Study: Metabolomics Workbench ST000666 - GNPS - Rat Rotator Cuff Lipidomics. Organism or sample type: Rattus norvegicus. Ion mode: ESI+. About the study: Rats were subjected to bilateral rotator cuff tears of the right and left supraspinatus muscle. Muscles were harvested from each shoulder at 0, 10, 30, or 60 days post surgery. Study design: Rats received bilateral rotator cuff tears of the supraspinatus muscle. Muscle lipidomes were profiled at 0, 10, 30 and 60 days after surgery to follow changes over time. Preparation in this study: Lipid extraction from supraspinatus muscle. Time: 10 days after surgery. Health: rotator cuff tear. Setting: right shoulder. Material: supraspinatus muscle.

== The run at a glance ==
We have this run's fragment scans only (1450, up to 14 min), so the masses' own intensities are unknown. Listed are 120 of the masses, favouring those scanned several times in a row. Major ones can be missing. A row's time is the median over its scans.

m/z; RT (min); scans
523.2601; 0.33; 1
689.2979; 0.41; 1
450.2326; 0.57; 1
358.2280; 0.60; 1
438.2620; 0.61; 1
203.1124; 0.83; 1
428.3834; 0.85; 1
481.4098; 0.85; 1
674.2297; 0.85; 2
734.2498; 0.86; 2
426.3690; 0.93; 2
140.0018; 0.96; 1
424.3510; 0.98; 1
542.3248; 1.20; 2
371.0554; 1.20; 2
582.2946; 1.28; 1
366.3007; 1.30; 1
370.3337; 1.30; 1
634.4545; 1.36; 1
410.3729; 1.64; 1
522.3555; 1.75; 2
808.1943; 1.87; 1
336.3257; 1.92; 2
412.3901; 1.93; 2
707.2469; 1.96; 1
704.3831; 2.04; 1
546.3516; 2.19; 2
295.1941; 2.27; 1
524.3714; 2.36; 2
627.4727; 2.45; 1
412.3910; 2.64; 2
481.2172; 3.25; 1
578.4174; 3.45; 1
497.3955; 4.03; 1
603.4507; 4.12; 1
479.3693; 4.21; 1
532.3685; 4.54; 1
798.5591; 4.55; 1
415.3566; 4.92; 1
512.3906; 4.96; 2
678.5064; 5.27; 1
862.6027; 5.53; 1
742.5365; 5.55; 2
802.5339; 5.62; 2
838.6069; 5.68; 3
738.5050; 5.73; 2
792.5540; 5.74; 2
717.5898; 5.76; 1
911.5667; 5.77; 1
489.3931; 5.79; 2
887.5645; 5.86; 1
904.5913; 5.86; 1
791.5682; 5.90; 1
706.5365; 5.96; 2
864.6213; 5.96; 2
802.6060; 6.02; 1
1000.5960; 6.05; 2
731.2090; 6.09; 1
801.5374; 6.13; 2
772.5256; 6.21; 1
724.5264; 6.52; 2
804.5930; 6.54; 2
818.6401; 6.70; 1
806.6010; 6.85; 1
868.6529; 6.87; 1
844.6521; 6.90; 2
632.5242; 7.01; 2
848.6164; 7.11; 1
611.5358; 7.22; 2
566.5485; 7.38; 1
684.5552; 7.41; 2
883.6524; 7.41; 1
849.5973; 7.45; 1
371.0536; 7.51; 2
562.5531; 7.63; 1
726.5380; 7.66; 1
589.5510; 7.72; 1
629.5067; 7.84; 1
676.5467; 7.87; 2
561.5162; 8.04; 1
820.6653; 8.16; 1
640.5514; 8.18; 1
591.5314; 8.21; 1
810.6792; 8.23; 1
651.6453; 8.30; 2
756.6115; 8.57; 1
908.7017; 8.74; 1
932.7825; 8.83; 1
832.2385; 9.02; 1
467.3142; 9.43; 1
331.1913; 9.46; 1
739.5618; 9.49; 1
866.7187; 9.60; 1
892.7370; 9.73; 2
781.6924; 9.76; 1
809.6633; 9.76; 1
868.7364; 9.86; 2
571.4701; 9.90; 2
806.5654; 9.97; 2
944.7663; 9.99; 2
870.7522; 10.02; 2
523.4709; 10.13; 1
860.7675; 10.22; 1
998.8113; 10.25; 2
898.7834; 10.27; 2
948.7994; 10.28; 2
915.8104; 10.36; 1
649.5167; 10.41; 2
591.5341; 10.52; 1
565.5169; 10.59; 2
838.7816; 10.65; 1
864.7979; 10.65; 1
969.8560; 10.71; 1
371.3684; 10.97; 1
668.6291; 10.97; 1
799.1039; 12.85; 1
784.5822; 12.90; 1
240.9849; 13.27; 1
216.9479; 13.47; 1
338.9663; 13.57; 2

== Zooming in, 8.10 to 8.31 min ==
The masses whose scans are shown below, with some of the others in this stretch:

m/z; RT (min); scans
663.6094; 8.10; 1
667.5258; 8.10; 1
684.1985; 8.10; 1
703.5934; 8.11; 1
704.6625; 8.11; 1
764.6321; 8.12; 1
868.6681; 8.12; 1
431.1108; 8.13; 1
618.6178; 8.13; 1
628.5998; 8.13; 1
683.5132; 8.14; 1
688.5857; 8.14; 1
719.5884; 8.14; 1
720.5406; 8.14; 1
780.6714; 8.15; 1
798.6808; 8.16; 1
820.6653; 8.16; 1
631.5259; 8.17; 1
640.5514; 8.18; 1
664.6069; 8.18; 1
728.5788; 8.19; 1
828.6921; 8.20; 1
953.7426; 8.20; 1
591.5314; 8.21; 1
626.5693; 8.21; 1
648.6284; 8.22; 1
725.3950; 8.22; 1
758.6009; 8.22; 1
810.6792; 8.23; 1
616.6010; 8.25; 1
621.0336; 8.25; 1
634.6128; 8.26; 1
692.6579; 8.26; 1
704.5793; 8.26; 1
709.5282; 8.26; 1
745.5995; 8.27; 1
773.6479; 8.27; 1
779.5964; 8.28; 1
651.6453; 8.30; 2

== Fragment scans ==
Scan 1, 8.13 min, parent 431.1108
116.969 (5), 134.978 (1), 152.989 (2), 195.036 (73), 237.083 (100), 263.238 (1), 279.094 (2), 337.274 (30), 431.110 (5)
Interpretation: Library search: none. Formula candidates: C17H23N2O9S+, score 0.09.

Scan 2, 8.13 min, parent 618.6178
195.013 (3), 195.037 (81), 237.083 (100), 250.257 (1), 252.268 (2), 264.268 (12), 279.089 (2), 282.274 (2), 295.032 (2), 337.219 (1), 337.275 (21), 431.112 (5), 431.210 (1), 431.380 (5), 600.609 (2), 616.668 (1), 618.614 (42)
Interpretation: Ion formula probably C41H80NO2+. Much of the strong signal is not assigned to this ion.

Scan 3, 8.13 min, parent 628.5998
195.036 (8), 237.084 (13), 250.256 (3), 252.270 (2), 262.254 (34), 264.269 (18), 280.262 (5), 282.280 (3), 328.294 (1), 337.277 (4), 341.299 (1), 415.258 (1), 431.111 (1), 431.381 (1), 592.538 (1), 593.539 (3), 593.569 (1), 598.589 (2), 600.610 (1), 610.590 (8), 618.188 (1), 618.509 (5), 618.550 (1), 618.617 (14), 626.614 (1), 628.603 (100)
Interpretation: Ion formula C42H78NO2+; adduct and structure open.
Assigned peaks:
262.254 C18H32N+
264.269 C18H34N+
280.262 C18H34NO+
282.280 C18H36NO+
610.590 C42H76NO+ (loss of H2O)
628.603 C42H78NO2+ (precursor)

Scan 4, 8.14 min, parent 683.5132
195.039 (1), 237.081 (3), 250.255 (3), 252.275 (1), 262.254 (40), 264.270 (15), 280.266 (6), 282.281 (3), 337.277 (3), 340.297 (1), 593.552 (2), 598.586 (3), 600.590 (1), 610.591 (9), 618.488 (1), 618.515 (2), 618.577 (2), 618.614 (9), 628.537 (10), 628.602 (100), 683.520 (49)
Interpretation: Likely inorganic or metal-containing ion. This scan alone may not settle the call.

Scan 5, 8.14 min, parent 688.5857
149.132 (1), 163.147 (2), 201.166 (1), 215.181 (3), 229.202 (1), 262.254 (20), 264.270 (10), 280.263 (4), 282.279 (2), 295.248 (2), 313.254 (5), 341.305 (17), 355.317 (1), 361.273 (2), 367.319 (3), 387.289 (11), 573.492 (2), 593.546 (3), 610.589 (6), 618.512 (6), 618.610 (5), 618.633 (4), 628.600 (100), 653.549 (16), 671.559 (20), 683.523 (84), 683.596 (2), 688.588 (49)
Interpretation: Ion formula probably C43H78NO5+. Likely class: Glycerolipids.
Assigned peaks:
262.254 C18H32N+
264.270 C18H34N+
313.254 C22H33O+
341.305 C21H41O3+
387.289 C25H39O3+
618.512 C38H68NO5+ (loss of C5H10)
653.549 C43H73O4+ (loss of H2O + NH3)
671.559 C43H75O5+ (loss of NH3)
688.588 C43H78NO5+ (precursor)

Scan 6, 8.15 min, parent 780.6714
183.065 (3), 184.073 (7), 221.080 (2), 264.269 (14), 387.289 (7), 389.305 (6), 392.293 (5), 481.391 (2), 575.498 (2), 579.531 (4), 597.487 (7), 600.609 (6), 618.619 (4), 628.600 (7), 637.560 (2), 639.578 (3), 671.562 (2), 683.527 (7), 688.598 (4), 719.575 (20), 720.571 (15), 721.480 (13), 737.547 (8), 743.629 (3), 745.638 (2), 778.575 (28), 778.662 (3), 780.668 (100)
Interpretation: Ion formula probably C47H90NO7+. This scan alone may not settle the call.

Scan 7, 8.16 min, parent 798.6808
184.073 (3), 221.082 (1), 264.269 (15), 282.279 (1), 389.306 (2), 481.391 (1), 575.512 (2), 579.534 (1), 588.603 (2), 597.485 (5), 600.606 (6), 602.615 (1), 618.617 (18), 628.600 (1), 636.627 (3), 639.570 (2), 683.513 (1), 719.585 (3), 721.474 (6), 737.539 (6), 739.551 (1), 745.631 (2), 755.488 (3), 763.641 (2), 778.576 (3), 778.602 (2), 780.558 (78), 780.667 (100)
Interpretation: Ion formula C47H92NO8+; adduct and structure open. This scan alone may not settle the call.

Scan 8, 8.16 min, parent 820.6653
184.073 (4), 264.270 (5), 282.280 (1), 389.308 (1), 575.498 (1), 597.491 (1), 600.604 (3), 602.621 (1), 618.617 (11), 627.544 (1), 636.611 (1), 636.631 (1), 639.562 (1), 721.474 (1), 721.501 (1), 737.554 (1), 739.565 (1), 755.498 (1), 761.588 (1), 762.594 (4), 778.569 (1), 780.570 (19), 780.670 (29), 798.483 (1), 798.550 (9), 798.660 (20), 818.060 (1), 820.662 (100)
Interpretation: Ion formula probably C47H91NNaO8+. Another ion of the same compound would help confirm this.

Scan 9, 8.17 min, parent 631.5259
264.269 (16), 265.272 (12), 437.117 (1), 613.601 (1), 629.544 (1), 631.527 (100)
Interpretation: Ion formula C38H72NaO5+; adduct and structure open. Another ion of the same compound would help confirm this.

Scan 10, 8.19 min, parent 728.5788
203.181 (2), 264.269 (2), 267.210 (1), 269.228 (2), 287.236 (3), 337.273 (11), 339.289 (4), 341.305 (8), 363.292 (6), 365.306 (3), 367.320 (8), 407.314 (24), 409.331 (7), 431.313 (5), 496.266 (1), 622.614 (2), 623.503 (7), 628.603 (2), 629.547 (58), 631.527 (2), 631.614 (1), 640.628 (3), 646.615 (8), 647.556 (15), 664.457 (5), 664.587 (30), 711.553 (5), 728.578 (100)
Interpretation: Ion formula probably C45H78NO6+. This scan alone may not settle the call.

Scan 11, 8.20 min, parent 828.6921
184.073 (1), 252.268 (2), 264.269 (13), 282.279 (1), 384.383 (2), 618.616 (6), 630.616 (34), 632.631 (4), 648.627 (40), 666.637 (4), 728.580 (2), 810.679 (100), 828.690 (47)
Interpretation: Ion formula C48H94NO9+; adduct and structure open. Likely class: Sphingolipids.
Assigned peaks:
264.269 C18H34N+
618.616 C41H80NO2+
630.616 C42H80NO2+ (loss of C6H14O7)
632.631 C42H82NO2+ (loss of C6H12O7)
648.627 C42H82NO3+ (loss of C6H12O6)
666.637 C42H84NO4+ (loss of C6H10O5)
810.679 C48H92NO8+ (loss of H2O)
828.690 C48H94NO9+ (precursor)

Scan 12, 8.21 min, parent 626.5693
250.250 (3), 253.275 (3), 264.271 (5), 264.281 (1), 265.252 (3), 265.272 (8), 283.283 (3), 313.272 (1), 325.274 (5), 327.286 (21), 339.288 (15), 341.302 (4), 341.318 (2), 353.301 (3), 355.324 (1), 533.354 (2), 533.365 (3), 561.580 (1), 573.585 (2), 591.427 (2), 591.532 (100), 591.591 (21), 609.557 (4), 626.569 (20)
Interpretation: Ion C38H76NO5+, likely [M+NH4]+ of C38H72O5; structure open. Likely class: Glycerolipids. This scan alone may not settle the call.
Assigned peaks:
325.274 C20H37O3+
339.288 C21H39O3+
591.532 C38H71O4+ (loss of H2O + NH3)
626.569 C38H76NO5+ (precursor)

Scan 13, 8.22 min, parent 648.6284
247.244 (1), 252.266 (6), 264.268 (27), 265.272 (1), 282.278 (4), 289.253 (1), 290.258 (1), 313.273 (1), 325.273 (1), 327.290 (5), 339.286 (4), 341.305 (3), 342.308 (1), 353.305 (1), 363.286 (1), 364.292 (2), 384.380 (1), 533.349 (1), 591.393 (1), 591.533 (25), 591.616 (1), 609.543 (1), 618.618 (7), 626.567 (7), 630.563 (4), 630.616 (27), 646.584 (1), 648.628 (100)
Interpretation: Level 3: Cer 18:1;O2/24:1 | C42H81NO3 | [M+H]+.
Assigned peaks:
264.268 C18H34N+
282.278 C18H36NO+
313.273 C19H37O3+
325.273 C20H37O3+
327.290 C20H39O3+
341.305 C21H41O3+
353.305 C22H41O3+
618.618 C41H80NO2+ (loss of CH2O)
630.616 C42H80NO2+ (loss of H2O)
648.628 C42H82NO3+ (precursor)

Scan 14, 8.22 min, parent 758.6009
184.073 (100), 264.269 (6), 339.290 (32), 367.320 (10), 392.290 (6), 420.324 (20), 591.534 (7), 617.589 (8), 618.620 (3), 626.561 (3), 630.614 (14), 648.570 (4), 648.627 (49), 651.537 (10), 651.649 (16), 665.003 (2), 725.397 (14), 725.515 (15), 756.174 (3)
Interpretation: Ion formula probably C43H85NO7P+.
Assigned peaks:
184.073 C5H15NO4P+
264.269 C18H34N+
339.290 C21H39O3+
367.320 C23H43O3+
420.324 C22H47NO4P+
591.534 C38H71O4+ (loss of C5H14NO3P)
617.589 C41H77O3+ (loss of C2H8NO4P)
648.627 C42H82NO3+ (loss of CH3O4P)
651.537 C39H74NO4P+•

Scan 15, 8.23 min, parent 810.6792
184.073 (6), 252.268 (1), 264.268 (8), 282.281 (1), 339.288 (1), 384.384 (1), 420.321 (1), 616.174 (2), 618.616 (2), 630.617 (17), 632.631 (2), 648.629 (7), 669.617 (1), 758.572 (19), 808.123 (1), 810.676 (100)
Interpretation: HexCer 18:1;O2/24:1, C48H91NO8, [M+H]+; hexosylceramide by its class-specific fragments.
Assigned peaks:
252.268 C17H34N+
264.268 C18H34N+
339.288 C21H39O3+
384.384 C24H50NO2+
618.616 C41H80NO2+ (loss of C7H12O6)
630.617 C42H80NO2+ (loss of C6H12O6)
632.631 C42H82NO2+ (loss of C6H10O6)
648.629 C42H82NO3+ (loss of C6H10O5)
669.617 C45H81O3+
810.676 C48H92NO8+ (precursor)

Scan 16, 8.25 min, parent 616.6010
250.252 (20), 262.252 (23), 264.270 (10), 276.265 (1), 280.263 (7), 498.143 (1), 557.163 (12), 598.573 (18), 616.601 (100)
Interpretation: Ion formula probably C41H78NO2+.
Assigned peaks:
250.252 C17H32N+
262.252 C18H32N+
264.270 C18H34N+
280.263 C18H34NO+
598.573 C41H74O2+•
616.601 C41H78NO2+ (precursor)

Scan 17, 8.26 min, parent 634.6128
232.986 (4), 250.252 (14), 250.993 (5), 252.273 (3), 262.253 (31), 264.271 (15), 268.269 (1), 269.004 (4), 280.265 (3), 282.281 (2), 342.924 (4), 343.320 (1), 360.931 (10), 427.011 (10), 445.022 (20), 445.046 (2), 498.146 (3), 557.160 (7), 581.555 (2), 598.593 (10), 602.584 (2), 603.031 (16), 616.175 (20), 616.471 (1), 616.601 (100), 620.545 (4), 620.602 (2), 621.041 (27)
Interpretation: Probably Cer 41:2;O2, C41H79NO3, as [M+H]+.
Assigned peaks:
250.252 C17H32N+
262.253 C18H32N+
598.593 C41H76NO+ (loss of 2 H2O)
616.601 C41H78NO2+ (loss of H2O)

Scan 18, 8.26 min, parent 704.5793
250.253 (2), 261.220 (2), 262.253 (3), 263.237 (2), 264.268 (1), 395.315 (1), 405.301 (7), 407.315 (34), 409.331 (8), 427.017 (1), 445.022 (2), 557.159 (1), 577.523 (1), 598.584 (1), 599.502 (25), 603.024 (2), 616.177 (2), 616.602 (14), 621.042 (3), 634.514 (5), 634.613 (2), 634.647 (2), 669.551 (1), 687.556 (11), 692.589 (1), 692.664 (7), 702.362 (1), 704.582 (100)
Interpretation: Ion formula C43H78NO6+; adduct and structure open. Likely class: Glycerolipids.
Assigned peaks:
250.253 C17H32N+
261.220 C18H29O+
262.253 C18H32N+
263.237 C18H31O+
405.301 C25H41O4+
407.315 C25H43O4+
409.331 C25H45O4+
599.502 C39H67O4+ (loss of C4H11NO2)
616.602 C41H78NO2+ (loss of C2O4)
634.514 C39H70O6+•
687.556 C43H75O6+ (loss of NH3)
704.582 C43H78NO6+ (precursor)

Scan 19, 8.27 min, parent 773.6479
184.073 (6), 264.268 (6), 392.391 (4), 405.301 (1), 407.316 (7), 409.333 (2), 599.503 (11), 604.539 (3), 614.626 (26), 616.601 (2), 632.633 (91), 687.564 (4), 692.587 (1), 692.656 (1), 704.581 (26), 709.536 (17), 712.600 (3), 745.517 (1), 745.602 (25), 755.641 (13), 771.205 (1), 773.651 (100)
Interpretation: Ion formula C44H90N2O6P+; adduct and structure open. Likely class: Organic phosphoric acids and derivatives.
Assigned peaks:
184.073 C5H15NO4P+
264.268 C18H34N+
392.391 C26H50NO+
614.626 C42H80NO+
632.633 C42H82NO2+ (loss of C2H8NO4P)
755.641 C44H88N2O5P+ (loss of H2O)
773.651 C44H90N2O6P+ (precursor)

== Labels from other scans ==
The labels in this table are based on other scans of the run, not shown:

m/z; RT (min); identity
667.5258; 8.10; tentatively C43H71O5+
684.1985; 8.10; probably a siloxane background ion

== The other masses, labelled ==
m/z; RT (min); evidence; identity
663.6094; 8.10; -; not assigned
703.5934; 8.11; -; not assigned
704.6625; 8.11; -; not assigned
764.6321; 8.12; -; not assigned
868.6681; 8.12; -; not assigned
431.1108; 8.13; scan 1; not assigned
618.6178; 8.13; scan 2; tentatively C41H80NO2+ (the spectrum may be mixed)
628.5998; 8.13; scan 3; C42H78NO2+
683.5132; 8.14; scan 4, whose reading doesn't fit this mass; not assigned
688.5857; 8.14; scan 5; tentatively C43H78NO5+
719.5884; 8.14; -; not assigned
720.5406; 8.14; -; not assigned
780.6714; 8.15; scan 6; tentatively C47H90NO7+
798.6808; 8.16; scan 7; probably C47H92NO8+
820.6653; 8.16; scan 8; tentatively C47H91NNaO8+
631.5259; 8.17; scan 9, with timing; probably [M+Na]+ of the molecule that gives 626.5693 (C38H72O5)
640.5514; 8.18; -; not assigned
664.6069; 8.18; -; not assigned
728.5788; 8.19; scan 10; tentatively C45H78NO6+
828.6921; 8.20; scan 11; C48H94NO9+
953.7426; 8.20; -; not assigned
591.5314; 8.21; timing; probably [M+H-H2O]+ of the molecule that gives 626.5693 (C38H72O5)
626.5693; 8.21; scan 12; probably C38H72O5 [M+NH4]+
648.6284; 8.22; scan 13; Cer 18:1;O2/24:1, C42H81NO3 [M+H]+
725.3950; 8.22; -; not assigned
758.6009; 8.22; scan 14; tentatively C43H85NO7P+
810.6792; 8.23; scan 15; HexCer 18:1;O2/24:1, C48H91NO8 [M+H]+
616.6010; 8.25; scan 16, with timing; probably [M+H-H2O]+ of the molecule that gives 634.6128 (likely Cer 41:2;O2)
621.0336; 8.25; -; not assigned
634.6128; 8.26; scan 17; likely Cer 41:2;O2, C41H79NO3 [M+H]+
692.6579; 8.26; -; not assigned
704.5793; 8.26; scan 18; C43H78NO6+
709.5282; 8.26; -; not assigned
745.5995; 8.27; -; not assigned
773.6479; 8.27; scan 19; C44H90N2O6P+
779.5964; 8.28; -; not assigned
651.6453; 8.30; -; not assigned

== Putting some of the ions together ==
- At 8.21 min, 3 masses probably come from one molecule, C38H72O5: 626.5693 [M+NH4]+, 631.5259 [M+Na]+ and 591.5314 [M+H-H2O]+.
- At 8.26 min, 2 masses probably come from one molecule, likely Cer 41:2;O2 (C41H79NO3): 634.6128 [M+H]+ and 616.6010 [M+H-H2O]+.